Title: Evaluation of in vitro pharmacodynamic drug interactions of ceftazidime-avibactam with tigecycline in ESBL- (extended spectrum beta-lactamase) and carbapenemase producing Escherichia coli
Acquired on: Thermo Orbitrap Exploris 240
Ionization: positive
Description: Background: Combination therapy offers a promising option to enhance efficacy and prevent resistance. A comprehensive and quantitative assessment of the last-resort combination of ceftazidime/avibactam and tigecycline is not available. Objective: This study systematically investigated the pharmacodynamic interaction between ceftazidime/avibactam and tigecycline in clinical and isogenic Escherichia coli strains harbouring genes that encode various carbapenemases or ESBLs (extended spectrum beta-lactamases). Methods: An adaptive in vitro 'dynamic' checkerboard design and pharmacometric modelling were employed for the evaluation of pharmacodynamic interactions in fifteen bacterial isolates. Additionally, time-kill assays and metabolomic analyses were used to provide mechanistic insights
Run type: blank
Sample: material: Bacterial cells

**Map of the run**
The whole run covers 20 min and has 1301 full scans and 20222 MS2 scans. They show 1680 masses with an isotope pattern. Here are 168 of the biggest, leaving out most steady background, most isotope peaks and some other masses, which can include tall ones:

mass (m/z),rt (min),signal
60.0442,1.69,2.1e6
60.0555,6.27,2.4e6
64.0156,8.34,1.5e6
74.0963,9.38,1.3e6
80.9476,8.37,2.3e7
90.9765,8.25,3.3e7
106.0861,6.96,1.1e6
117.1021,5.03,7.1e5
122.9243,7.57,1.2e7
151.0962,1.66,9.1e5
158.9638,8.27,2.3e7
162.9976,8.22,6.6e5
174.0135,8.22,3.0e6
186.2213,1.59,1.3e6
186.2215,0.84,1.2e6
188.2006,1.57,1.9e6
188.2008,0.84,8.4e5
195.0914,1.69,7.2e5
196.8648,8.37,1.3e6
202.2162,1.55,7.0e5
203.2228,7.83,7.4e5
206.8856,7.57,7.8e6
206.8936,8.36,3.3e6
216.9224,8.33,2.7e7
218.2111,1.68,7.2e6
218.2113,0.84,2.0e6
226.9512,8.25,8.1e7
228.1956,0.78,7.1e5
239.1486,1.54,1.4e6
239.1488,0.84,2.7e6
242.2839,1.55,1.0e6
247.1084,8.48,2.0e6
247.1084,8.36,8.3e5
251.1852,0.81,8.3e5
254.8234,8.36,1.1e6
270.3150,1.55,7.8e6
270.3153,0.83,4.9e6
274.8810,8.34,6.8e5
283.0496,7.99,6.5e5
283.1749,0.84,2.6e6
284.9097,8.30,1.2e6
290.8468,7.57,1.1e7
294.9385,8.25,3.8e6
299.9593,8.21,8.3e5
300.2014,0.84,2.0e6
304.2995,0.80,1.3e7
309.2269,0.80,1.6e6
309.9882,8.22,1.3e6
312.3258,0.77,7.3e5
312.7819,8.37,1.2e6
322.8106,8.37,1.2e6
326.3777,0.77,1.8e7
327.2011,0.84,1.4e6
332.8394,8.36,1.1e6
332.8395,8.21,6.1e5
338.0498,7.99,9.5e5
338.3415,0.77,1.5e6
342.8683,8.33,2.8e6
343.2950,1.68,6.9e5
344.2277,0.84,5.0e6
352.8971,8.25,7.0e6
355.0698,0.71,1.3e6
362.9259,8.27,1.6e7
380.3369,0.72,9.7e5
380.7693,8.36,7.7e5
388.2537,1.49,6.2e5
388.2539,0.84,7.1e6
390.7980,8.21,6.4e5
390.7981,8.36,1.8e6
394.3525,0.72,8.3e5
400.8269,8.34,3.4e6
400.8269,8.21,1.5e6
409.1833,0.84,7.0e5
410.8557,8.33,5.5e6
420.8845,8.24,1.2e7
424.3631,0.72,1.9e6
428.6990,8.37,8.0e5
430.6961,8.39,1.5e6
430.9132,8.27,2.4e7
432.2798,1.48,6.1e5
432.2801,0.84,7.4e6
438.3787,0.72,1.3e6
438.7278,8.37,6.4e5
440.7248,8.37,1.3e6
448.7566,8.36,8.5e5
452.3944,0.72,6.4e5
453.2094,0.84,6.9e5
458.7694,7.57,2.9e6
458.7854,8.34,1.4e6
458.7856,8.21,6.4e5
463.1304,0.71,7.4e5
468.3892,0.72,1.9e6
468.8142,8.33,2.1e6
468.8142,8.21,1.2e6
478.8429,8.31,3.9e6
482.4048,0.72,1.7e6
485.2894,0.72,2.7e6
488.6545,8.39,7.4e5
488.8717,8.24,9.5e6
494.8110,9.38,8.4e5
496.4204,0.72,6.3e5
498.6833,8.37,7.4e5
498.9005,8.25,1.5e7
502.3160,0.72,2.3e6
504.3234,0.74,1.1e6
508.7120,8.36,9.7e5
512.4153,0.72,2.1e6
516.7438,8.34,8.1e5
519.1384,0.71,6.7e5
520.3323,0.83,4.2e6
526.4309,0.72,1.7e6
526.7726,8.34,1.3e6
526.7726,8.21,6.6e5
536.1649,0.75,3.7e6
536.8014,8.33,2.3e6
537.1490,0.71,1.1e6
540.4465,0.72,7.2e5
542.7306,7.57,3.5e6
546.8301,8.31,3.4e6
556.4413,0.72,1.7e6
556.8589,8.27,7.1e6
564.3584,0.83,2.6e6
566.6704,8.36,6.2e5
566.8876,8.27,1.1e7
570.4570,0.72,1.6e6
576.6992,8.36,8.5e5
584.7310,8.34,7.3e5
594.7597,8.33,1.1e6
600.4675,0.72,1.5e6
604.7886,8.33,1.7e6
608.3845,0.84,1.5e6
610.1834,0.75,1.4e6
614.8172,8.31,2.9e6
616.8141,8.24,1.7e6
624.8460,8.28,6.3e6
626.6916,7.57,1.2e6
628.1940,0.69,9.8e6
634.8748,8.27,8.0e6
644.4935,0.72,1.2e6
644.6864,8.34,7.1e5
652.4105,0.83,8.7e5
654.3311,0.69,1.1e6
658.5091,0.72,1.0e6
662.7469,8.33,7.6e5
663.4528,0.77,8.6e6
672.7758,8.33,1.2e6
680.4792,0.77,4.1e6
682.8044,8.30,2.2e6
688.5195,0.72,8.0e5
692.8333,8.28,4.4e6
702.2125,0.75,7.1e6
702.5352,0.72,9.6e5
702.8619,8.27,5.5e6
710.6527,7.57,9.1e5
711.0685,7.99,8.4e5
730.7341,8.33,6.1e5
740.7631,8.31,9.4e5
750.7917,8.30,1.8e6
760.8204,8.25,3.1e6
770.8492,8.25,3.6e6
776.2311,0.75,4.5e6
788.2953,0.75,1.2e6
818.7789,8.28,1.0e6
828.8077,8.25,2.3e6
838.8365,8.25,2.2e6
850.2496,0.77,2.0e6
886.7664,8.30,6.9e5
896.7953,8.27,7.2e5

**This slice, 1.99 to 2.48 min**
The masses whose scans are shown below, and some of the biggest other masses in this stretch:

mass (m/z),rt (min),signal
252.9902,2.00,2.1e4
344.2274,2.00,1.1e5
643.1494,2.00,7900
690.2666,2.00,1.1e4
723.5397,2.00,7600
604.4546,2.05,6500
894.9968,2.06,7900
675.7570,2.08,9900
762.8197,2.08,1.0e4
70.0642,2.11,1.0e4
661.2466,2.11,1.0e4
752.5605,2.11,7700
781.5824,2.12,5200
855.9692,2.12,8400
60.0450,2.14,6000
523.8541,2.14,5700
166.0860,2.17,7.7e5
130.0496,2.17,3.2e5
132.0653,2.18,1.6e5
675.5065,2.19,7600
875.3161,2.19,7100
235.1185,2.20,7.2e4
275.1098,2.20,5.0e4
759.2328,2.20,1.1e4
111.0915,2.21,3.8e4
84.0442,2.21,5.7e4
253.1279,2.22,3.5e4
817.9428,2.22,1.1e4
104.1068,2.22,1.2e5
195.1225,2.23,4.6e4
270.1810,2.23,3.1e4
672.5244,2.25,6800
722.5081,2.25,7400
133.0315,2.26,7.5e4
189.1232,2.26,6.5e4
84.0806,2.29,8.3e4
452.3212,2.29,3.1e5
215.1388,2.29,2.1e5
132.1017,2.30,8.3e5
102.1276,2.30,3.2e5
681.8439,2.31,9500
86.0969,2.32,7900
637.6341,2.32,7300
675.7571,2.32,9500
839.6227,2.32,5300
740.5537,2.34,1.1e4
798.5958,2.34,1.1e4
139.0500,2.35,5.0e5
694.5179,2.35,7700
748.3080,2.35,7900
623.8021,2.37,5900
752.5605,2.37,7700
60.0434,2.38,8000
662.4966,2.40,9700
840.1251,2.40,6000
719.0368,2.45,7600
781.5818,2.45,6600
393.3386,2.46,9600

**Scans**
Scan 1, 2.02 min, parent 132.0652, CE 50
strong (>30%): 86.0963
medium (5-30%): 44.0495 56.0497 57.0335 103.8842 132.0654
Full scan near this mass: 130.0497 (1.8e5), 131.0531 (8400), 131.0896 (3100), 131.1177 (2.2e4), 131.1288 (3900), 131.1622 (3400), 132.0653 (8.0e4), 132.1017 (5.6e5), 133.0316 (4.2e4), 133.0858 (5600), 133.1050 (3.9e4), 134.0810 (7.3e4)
Ion formula C5H10NO3+; adduct and structure open. This scan alone may not settle the call. Much of the strong signal is not assigned to this ion. The spectrum may be mixed.

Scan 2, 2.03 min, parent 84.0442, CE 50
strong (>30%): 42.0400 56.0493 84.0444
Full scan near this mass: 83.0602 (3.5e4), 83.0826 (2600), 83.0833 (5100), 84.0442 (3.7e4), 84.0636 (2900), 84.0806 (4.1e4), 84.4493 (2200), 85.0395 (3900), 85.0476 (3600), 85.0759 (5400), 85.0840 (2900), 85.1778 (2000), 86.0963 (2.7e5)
Ion formula C4H6NO+; adduct and structure open. This scan alone may not settle the call. The spectrum may be mixed.
Peak formulas, by exact mass: 56.0493: C3H6N+; 84.0444: C4H6NO+ precursor

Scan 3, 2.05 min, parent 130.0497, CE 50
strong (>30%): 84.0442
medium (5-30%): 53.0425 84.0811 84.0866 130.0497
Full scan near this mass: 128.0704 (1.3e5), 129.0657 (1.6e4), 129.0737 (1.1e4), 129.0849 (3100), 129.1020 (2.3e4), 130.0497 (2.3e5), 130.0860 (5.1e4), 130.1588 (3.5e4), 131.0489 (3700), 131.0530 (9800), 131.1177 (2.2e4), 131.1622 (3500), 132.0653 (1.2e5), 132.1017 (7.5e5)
Ion C5H8NO3+, likely [M+H]+ of C5H7NO3; structure open.
Peak formulas, by exact mass: 84.0442: C4H6NO+; 130.0497: C5H8NO3+ precursor

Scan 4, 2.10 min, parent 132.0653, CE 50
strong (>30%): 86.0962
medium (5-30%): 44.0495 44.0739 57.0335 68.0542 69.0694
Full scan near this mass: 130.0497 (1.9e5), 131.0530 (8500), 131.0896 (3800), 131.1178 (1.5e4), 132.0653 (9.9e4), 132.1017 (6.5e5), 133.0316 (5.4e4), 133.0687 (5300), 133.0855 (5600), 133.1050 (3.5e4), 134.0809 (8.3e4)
Ion formula C5H10NO3+; adduct and structure open. Much of the strong signal is not assigned to this ion. The spectrum may be mixed.

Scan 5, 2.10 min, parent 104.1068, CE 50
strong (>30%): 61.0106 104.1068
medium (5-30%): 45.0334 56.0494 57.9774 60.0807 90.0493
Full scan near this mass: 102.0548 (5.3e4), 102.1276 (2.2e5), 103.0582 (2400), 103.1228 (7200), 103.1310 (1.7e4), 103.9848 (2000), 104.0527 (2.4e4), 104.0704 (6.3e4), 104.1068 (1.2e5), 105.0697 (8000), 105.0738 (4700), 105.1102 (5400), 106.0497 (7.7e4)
Ion formula C5H14NO+; adduct and structure open. This scan alone may not settle the call.

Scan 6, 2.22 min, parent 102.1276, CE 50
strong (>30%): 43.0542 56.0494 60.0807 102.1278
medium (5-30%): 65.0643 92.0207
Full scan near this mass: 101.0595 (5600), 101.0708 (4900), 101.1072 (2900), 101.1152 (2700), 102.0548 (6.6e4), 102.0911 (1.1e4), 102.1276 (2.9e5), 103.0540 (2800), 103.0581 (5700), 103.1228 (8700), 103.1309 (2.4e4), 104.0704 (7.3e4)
Ion formula C6H16N+; adduct and structure open.

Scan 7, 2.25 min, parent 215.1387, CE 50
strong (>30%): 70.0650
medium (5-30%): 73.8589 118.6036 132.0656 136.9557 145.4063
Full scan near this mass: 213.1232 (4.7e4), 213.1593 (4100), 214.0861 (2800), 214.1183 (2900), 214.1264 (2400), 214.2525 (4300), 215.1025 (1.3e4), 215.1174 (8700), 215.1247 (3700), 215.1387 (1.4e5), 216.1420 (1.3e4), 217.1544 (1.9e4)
Tentative composition C10H19N2O3+.
Peak formulas, by exact mass: 70.0650: C4H8N+; 132.0656: C5H10NO3+

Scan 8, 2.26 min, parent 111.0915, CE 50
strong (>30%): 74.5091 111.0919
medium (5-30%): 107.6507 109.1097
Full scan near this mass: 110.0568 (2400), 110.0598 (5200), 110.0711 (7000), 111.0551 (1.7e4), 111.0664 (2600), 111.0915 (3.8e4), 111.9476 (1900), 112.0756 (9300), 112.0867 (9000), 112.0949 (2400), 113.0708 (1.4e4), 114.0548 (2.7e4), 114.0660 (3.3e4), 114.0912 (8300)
Tentative composition C6H11N2+. Another ion of the same compound would help confirm this.

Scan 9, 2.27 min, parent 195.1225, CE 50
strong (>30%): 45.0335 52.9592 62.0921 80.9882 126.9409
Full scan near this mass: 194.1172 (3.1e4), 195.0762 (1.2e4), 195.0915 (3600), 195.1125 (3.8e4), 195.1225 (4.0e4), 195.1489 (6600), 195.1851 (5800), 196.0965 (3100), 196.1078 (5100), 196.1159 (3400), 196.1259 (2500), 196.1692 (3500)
Tentative composition C8H19O5+. Much of the strong signal is not assigned to this ion. The spectrum may be mixed.

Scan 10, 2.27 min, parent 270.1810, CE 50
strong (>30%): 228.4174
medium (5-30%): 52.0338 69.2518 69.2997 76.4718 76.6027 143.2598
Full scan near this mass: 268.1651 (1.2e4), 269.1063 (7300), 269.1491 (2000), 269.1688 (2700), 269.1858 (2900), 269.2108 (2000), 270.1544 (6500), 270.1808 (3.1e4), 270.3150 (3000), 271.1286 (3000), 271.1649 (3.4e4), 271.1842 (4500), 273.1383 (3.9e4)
Ion formula C13H24N3O3+; adduct and structure open. This scan alone may not settle the call. Much of the strong signal is not assigned to this ion.

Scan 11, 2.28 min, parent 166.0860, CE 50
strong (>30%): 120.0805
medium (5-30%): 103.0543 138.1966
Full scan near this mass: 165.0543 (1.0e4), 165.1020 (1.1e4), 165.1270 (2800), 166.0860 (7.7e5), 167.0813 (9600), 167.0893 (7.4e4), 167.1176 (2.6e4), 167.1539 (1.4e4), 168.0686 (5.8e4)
Ion C9H12NO2+, likely [M+H]+ of C9H11NO2; structure open. This scan alone may not settle the call.
Ranked candidates for C9H11NO2 [M+H]+: Phenylalanine, NC(Cc1ccccc1)C(=O)O 23%; Atrolactamide, CC(O)(C(N)=O)c1ccccc1 4%; something else 73%
Peak formulas, by exact mass: 103.0543: C8H7+; 120.0805: C8H10N+

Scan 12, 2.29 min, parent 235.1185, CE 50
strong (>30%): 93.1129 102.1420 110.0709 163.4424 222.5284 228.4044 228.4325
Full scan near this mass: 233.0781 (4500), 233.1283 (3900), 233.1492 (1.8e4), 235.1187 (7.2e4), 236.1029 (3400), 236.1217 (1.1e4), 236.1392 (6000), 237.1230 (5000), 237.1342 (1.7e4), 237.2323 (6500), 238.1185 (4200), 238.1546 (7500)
Ion formula C11H15N4O2+; adduct and structure open. This scan alone may not settle the call. Much of the strong signal is not assigned to this ion.

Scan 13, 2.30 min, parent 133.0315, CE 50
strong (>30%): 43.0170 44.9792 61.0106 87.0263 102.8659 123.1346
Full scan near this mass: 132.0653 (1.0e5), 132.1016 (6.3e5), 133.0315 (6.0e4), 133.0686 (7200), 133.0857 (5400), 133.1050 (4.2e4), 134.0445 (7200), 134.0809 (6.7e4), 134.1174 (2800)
Ion formula C5H9O2S+; adduct and structure open.
Peak formulas, by exact mass: 43.0170: C2H3O+; 44.9792: CHS+; 61.0106: C2H5S+; 87.0263: C4H7S+

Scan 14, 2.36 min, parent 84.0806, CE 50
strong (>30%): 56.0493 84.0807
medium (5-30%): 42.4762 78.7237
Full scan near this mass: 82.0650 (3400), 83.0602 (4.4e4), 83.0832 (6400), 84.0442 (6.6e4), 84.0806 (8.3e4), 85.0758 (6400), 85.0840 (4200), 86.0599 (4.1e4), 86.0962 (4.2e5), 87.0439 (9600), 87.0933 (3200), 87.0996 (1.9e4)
Ion formula C5H10N+; adduct and structure open. This scan alone may not settle the call.
Peak formulas, by exact mass: 56.0493: C3H6N+; 84.0807: C5H10N+ precursor

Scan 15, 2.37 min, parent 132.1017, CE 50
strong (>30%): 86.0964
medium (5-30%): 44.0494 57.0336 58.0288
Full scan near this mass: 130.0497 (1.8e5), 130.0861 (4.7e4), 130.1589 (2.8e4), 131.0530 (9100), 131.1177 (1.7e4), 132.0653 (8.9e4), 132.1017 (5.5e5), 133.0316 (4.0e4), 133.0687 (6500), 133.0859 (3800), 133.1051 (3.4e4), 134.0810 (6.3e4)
[M+H]+ of C6H13NO2; probably Leucine, CC(C)CC(N)C(=O)O or a near isomer.
Peak formulas, by exact mass: 44.0494: C2H6N+; 57.0336: C3H5O+; 58.0288: C2H4NO+; 86.0964: C5H12N+

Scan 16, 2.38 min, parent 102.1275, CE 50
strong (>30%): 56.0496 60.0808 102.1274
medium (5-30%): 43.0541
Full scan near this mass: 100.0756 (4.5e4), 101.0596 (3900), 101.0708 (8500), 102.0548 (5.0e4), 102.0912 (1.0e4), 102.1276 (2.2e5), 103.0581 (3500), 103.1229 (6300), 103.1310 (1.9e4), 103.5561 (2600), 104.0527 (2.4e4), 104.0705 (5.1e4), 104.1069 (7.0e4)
Ion formula C6H16N+; adduct and structure open.
Peak formulas, by exact mass: 43.0541: C3H7+; 60.0808: C3H10N+; 102.1274: C6H16N+ precursor

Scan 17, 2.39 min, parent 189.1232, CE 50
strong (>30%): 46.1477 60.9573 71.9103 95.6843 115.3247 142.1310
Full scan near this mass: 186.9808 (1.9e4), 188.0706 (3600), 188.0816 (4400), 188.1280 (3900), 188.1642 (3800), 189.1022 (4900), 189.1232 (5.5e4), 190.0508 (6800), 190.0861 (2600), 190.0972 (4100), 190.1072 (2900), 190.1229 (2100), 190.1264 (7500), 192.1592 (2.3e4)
Ion formula C8H17N2O3+; adduct and structure open. This scan alone may not settle the call. Much of the strong signal is not assigned to this ion.

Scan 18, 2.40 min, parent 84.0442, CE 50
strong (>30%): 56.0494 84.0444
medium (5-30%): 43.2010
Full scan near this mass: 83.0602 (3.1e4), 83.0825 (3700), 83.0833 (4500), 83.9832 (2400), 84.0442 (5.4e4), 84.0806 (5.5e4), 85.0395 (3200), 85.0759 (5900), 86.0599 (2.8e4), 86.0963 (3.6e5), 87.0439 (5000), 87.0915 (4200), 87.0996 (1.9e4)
Ion formula C4H6NO+; adduct and structure open. This scan alone may not settle the call. The spectrum may be mixed.
Peak formulas, by exact mass: 56.0494: C3H6N+; 84.0444: C4H6NO+ precursor

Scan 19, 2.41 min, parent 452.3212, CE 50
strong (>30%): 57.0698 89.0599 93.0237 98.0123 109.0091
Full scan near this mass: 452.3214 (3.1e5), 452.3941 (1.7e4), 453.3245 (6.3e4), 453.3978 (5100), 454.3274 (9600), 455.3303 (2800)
Tentatively Bis[2-(2-butoxyethoxy)ethyl] hexandioate, CCCCOCCOCCOC(=O)CCCCC(=O)OCCOCCOCCCC (C22H42O8, [M+NH4]+). This scan alone may not settle the call.
Ranked candidates for C22H42O8 [M+NH4]+: Bis[2-(2-butoxyethoxy)ethyl] hexandioate, CCCCOCCOCCOC(=O)CCCCC(=O)OCCOCCOCCCC 68%; bis[2-[2-(2-methylpropoxy)ethoxy]ethyl] hexanedioate, CC(C)COCCOCCOC(=O)CCCCC(=O)OCCOCCOCC(C)C 4%; something else 28%
Peak formulas, by exact mass: 57.0698: C4H9+; 89.0599: C4H9O2+

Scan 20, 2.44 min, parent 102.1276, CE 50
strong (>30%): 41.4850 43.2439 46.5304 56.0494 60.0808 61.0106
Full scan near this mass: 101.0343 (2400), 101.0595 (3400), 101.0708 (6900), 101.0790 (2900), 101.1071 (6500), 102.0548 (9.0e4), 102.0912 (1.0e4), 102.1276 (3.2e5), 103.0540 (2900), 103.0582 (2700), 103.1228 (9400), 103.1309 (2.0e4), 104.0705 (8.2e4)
Ion C6H16N+, likely [M+H]+ of C6H15N; structure open. Much of the strong signal is not assigned to this ion.

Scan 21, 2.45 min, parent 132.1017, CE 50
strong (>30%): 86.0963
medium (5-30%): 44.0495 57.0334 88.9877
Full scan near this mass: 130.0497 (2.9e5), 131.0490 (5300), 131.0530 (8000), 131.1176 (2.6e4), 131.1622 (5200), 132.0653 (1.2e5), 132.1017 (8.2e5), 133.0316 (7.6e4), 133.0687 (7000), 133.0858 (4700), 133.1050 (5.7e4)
[M+H]+ of C6H13NO2; probably Leucine, CC(C)CC(N)C(=O)O or a near isomer. Likely class: Carboxylic acids and derivatives.
Peak formulas, by exact mass: 44.0495: C2H6N+; 57.0334: C3H5O+; 86.0963: C5H12N+

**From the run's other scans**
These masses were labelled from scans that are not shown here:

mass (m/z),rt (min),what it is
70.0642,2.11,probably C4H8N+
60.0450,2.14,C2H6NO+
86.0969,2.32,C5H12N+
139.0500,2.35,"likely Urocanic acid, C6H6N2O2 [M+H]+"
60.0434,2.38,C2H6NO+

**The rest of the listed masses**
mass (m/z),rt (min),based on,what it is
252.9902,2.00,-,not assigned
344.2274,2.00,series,"probably a PEG-type polymer or detergent, one of a series 44.026 Da apart in neutral mass"
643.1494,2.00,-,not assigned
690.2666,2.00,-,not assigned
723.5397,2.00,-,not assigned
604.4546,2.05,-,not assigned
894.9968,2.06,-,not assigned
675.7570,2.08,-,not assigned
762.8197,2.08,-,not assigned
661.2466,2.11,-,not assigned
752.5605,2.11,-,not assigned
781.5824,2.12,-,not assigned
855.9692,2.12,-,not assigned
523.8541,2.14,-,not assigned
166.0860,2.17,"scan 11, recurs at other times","probably C9H11NO2 [M+H]+ (perhaps background, or a peak's tail)"
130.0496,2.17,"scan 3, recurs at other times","probably C5H7NO3 [M+H]+ (perhaps background, or a peak's tail)"
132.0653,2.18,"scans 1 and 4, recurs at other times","probably C5H10NO3+ (the spectrum may be mixed) (perhaps background, or a peak's tail)"
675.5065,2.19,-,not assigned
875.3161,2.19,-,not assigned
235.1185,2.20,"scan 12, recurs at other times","probably C11H15N4O2+ (the spectrum may be mixed) (perhaps background, or a peak's tail)"
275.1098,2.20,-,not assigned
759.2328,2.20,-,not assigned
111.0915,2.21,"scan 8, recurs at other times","tentatively C6H11N2+ (perhaps background, or a peak's tail)"
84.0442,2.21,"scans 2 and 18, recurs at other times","probably C4H6NO+ (the spectrum may be mixed) (perhaps background, or a peak's tail)"
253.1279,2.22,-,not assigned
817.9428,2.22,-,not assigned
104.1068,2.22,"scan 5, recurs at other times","probably C5H14NO+ (perhaps background, or a peak's tail)"
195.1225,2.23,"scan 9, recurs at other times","tentatively C8H19O5+ (the spectrum may be mixed) (perhaps background, or a peak's tail)"
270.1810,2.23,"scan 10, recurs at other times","probably C13H24N3O3+ (the spectrum may be mixed) (perhaps background, or a peak's tail)"
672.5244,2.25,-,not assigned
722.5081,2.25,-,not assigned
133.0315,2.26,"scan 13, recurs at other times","C5H9O2S+ (perhaps background, or a peak's tail)"
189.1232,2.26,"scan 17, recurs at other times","probably C8H17N2O3+ (the spectrum may be mixed) (perhaps background, or a peak's tail)"
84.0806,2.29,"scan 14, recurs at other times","probably C5H10N+ (perhaps background, or a peak's tail)"
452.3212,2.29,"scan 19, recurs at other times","tentatively Bis[2-(2-butoxyethoxy)ethyl] hexandioate, C22H42O8 [M+NH4]+, usually a lab contaminant (perhaps background, or a peak's tail)"
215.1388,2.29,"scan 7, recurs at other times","tentatively C10H19N2O3+ (perhaps background, or a peak's tail)"
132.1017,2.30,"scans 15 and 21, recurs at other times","likely Leucine or an isomer, C6H13NO2 [M+H]+ (perhaps background, or a peak's tail)"
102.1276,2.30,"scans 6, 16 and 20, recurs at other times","probably C6H15N [M+H]+ (the spectrum may be mixed) (perhaps background, or a peak's tail)"
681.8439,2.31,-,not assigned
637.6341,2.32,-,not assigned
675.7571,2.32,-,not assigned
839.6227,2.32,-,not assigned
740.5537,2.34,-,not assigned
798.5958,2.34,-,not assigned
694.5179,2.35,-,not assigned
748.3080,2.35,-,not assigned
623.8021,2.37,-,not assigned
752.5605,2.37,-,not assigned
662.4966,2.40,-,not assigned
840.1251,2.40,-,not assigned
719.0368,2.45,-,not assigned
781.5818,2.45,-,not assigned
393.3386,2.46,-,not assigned